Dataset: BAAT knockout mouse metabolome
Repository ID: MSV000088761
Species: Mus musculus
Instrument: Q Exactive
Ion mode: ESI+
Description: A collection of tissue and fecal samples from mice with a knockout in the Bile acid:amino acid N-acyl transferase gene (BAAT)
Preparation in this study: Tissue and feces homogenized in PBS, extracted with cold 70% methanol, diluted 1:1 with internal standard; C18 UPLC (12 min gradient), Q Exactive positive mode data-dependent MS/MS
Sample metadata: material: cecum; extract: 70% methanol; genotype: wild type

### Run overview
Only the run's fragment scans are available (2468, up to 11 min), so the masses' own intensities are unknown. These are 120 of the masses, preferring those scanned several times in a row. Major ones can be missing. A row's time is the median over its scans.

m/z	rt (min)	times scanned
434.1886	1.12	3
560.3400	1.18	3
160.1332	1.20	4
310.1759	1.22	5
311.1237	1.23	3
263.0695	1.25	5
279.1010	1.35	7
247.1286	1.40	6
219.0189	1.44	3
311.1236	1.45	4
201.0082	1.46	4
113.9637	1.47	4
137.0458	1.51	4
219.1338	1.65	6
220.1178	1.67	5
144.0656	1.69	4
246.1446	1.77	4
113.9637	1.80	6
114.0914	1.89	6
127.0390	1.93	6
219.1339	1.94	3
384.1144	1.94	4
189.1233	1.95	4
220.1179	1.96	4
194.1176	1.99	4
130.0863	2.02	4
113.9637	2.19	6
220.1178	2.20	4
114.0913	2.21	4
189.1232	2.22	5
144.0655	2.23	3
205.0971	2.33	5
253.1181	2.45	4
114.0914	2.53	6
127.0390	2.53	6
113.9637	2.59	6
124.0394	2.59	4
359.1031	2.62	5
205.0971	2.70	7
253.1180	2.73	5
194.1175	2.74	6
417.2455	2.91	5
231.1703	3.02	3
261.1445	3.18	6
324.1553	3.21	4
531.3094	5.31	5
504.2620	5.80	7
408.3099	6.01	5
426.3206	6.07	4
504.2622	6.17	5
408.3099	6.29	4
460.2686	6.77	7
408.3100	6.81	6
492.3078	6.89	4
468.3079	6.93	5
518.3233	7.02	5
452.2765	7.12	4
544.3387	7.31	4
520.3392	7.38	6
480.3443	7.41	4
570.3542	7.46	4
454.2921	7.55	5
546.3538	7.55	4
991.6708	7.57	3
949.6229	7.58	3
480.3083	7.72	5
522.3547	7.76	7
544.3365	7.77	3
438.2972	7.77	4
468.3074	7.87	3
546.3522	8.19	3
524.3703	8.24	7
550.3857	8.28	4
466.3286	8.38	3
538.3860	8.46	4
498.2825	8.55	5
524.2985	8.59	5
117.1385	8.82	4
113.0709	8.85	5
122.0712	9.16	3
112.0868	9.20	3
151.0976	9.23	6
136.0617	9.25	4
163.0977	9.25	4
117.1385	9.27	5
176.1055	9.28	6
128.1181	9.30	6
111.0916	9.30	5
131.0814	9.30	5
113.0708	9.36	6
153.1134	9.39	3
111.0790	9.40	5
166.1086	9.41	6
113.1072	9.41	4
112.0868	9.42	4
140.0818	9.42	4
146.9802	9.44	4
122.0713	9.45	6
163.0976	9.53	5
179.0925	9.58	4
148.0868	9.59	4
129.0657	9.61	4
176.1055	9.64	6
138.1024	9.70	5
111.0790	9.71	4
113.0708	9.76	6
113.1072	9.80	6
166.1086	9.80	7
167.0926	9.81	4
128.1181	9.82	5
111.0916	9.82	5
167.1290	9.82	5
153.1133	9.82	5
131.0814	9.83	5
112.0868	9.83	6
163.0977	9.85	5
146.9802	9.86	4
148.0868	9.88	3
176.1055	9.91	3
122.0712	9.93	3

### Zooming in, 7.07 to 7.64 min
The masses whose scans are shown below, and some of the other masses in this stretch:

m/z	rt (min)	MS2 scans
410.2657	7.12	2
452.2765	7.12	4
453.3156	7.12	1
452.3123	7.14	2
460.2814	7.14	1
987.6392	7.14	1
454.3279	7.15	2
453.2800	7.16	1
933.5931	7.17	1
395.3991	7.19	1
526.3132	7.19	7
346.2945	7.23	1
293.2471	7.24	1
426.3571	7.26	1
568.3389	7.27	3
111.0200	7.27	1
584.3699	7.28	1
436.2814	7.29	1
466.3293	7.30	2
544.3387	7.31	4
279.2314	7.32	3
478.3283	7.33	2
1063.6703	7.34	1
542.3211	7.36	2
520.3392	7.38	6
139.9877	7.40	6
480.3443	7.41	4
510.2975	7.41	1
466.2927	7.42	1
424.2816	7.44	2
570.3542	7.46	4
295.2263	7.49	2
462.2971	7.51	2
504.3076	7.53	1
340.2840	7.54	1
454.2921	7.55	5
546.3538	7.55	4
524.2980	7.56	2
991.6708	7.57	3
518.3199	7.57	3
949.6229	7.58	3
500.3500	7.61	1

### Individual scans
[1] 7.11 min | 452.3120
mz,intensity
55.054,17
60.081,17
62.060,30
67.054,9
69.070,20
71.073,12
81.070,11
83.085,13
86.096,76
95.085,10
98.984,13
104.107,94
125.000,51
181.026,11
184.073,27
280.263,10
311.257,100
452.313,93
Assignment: Tentatively the lipid LPC O-14:1 (C22H46NO6P, [M+H]+). Estimated probability 0.57.
Annotated peaks: 55.054 C4H7+; 60.081 C3H10N+; 62.060 C2H8NO+; 67.054 C5H7+; 69.070 C5H9+; 81.070 C6H9+; 83.085 C6H11+; 86.096 C5H12N+; 95.085 C7H11+; 98.984 H4O4P+; 104.107 C5H14NO+; 125.000 C2H6O4P+; 181.026 C5H10O5P+; 184.073 C5H15NO4P+; 280.263 C18H34NO+; 311.257 C19H35O3+; 452.313 C22H47NO6P+ precursor

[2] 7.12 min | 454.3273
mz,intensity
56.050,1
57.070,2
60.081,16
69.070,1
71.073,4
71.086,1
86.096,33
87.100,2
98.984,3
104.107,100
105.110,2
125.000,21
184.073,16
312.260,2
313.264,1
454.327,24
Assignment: Likely the lipid LPC O-14:0 (C22H48NO6P, [M+H]+). Estimated probability 0.81.
Annotated peaks: 60.081 C3H10N+; 86.096 C5H12N+; 104.107 C5H14NO+; 125.000 C2H6O4P+; 184.073 C5H15NO4P+; 454.327 C22H49NO6P+ precursor

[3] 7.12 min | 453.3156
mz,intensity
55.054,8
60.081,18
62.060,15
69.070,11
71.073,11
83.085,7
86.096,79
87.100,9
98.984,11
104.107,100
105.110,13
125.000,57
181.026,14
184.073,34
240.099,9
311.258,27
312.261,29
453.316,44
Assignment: Tentatively the lipid LPC O-14:1 (C22H46NO6P, [M+H]+). What was isolated is the M+1 isotope of that ion. Estimated probability 0.52.

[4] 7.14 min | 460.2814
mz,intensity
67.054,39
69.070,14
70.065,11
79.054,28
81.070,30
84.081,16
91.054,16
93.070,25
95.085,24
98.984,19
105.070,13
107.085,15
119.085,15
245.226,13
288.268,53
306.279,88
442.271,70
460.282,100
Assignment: Likely the lipid LPE O-18:4 (C23H42NO6P, [M+H]+). Estimated probability 0.82.
Annotated peaks: 67.054 C5H7+; 69.070 C5H9+; 70.065 C4H8N+; 79.054 C6H7+; 81.070 C6H9+; 84.081 C5H10N+; 91.054 C7H7+; 93.070 C7H9+; 95.085 C7H11+; 98.984 H4O4P+; 105.070 C8H9+; 107.085 C8H11+; 119.085 C9H11+; 245.226 C18H29+; 288.268 C20H34N+; 306.279 C20H36NO+; 442.271 C23H41NO5P+ (H2O lost); 460.282 C23H43NO6P+ precursor

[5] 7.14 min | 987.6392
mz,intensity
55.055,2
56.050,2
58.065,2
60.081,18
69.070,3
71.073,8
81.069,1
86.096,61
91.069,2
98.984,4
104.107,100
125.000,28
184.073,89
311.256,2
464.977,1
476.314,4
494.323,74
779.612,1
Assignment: Best ion formula, uncertain: C48H97N2O14P2+. Estimated probability 0.88.
Annotated peaks: 60.081 C3H10N+; 86.096 C5H12N+; 98.984 H4O4P+; 104.107 C5H14NO+; 125.000 C2H6O4P+; 184.073 C5H15NO4P+; 494.323 C24H49NO7P+

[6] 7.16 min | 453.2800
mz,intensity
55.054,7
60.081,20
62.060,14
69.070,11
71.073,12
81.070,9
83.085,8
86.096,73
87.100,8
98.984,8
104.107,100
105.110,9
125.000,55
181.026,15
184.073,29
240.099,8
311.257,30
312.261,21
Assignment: The ion is C21H43NO7P+. What was isolated is the M+1 isotope of that ion. Estimated probability 0.95.

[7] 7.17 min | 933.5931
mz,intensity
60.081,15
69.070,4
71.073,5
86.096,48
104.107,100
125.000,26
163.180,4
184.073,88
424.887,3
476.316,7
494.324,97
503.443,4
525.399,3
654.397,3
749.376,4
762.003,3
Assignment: Low-mass fragments fit 104.107 C5H14NO+, 86.096 C5H12N+, 60.081 C3H10N+. Commonly read as 104.107 (choline), though other structures fit. No confident formula. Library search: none.

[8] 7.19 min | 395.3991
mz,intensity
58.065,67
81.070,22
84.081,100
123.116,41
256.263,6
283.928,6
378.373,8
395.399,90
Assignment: Likely N-(2,2,6,6-tetramethylpiperidin-4-yl)hexadecanamide, CCCCCCCCCCCCCCCC(=O)NC1CC(C)(C)NC(C)(C)C1 or a close isomer (C25H50N2O, [M+H]+). Estimated probability 0.71. Class: Fatty Acyls.
Annotated peaks: 58.065 C3H8N+; 81.070 C6H9+; 84.081 C5H10N+; 123.116 C9H15+; 256.263 C16H34NO+; 378.373 C25H48NO+ (NH3 lost); 395.399 C25H51N2O+ precursor

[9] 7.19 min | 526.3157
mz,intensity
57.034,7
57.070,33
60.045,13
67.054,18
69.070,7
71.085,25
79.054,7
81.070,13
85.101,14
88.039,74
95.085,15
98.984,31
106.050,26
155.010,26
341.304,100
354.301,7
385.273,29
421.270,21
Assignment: Tentatively the lipid LPS 18:0 (C24H48NO9P, [M+H]+). Estimated probability 0.69.
Annotated peaks: 57.034 C3H5O+; 57.070 C4H9+; 60.045 C2H6NO+; 67.054 C5H7+; 69.070 C5H9+; 71.085 C5H11+; 79.054 C6H7+; 81.070 C6H9+; 85.101 C6H13+; 88.039 C3H6NO2+; 95.085 C7H11+; 98.984 H4O4P+; 106.050 C3H8NO3+; 155.010 C3H8O5P+; 341.304 C21H41O3+; 354.301 C21H40NO3+; 421.270 C21H42O6P+

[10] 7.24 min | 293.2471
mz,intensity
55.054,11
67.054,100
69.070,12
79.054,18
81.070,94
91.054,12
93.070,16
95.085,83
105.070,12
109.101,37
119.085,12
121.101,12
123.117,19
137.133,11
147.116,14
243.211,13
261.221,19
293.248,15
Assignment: Tentatively the lipid FA 18:3 methyl ester (C19H32O2, [M+H]+). Estimated probability 0.58.
Annotated peaks: 55.054 C4H7+; 67.054 C5H7+; 69.070 C5H9+; 79.054 C6H7+; 81.070 C6H9+; 91.054 C7H7+; 93.070 C7H9+; 95.085 C7H11+; 105.070 C8H9+; 109.101 C8H13+; 119.085 C9H11+; 121.101 C9H13+; 123.117 C9H15+; 137.133 C10H17+; 147.116 C11H15+; 243.211 C18H27+; 261.221 C18H29O+ (CH4O lost); 293.248 C19H33O2+ precursor

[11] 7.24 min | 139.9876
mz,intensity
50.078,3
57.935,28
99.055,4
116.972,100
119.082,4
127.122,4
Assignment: Reads as inorganic or metal-containing ion. A better scan would help confirm this. Estimated probability 0.78.

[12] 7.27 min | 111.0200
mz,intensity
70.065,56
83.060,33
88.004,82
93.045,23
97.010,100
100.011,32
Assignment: No confident formula. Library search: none.

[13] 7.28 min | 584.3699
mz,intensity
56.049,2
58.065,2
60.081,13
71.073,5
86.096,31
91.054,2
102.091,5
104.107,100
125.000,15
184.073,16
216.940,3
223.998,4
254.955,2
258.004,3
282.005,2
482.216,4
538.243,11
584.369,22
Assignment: Best ion formula, uncertain: C31H55NO7P+. Estimated probability 0.78. Class: Glycerophospholipids.
Annotated peaks: 60.081 C3H10N+; 86.096 C5H12N+; 102.091 C5H12NO+; 104.107 C5H14NO+; 125.000 C2H6O4P+; 184.073 C5H15NO4P+; 584.369 C31H55NO7P+ precursor

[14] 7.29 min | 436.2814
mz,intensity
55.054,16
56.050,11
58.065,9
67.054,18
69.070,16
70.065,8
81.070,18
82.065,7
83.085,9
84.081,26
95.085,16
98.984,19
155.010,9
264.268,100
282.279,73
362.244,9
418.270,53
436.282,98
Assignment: Likely the lipid LPE O-16:2 (C21H42NO6P, [M+H]+). Estimated probability 0.76.
Annotated peaks: 55.054 C4H7+; 56.050 C3H6N+; 58.065 C3H8N+; 67.054 C5H7+; 69.070 C5H9+; 70.065 C4H8N+; 81.070 C6H9+; 82.065 C5H8N+; 83.085 C6H11+; 84.081 C5H10N+; 95.085 C7H11+; 98.984 H4O4P+; 155.010 C3H8O5P+; 264.268 C18H34N+; 282.279 C18H36NO+; 362.244 C18H37NO4P+ (C3H6O2 lost); 418.270 C21H41NO5P+ (H2O lost); 436.282 C21H43NO6P+ precursor

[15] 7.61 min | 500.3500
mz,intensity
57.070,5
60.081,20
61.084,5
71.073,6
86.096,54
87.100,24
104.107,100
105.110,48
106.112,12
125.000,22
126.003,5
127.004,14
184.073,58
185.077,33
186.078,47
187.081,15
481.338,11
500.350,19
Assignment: Low-mass fragments fit 104.107 C5H14NO+, 86.096 C5H12N+, 60.081 C3H10N+. Commonly read as 104.107 (choline), though other structures fit. No confident formula. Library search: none.

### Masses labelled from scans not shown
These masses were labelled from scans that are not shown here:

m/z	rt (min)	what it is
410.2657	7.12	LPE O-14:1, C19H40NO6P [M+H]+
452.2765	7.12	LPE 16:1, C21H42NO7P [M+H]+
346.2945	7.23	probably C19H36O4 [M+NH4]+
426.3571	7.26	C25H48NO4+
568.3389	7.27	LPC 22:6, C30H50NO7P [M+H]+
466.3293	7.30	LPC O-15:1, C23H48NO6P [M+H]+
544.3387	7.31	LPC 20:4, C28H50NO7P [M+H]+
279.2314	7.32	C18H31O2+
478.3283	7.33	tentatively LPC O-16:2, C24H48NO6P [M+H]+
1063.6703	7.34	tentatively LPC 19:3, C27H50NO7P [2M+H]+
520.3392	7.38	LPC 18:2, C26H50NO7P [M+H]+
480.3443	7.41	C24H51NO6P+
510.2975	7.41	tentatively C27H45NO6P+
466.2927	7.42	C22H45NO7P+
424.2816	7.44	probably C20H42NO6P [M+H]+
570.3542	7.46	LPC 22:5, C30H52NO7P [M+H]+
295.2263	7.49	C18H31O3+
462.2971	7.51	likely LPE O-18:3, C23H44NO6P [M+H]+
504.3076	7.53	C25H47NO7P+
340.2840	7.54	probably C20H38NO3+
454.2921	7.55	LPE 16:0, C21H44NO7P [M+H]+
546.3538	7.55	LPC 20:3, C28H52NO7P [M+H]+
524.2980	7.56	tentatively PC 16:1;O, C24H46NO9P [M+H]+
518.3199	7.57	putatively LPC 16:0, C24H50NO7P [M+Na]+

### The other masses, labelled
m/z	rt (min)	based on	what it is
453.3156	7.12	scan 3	perhaps an isotope peak of C22H47NO6P+
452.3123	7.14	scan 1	tentatively LPC O-14:1, C22H46NO6P [M+H]+
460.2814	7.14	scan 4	likely LPE O-18:4, C23H42NO6P [M+H]+
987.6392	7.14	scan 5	tentatively C48H97N2O14P2+
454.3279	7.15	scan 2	likely LPC O-14:0, C22H48NO6P [M+H]+
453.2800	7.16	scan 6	perhaps an isotope peak of C21H43NO7P+
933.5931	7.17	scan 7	unassigned
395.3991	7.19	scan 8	likely N-(2,2,6,6-tetramethylpiperidin-4-yl)hexadecanamide or an isomer, C25H50N2O [M+H]+, usually a lab contaminant
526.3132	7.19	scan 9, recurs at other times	tentatively LPS 18:0, C24H48NO9P [M+H]+ (perhaps background, or a peak's tail)
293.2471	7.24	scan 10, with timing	tentatively FA 18:3 methyl ester, C19H32O2 [M+H]+, though it may just be [M+H-2H2O]+ of the molecule that gives 346.2945 (C19H36O4)
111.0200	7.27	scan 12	unassigned
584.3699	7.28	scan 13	tentatively C31H55NO7P+
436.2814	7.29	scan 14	likely LPE O-16:2, C21H42NO6P [M+H]+
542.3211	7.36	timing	probably [M+Na]+ of the molecule that gives 520.3392 (LPC 18:2)
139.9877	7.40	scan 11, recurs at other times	probably an inorganic or metal-containing ion (perhaps background, or a peak's tail)
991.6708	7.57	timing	probably [2M+H]+ of the molecule that gives 518.3199 (putatively LPC 16:0)
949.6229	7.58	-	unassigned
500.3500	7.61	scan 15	unassigned

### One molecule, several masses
- At 7.38 min, 2 masses probably come from one molecule, LPC 18:2 (C26H50NO7P): 520.3392 [M+H]+ and 542.3211 [M+Na]+.
- At 7.57 min, 2 masses probably come from one molecule, putatively LPC 16:0 (C24H50NO7P): 518.3199 [M+Na]+ and 991.6708 [2M+H]+.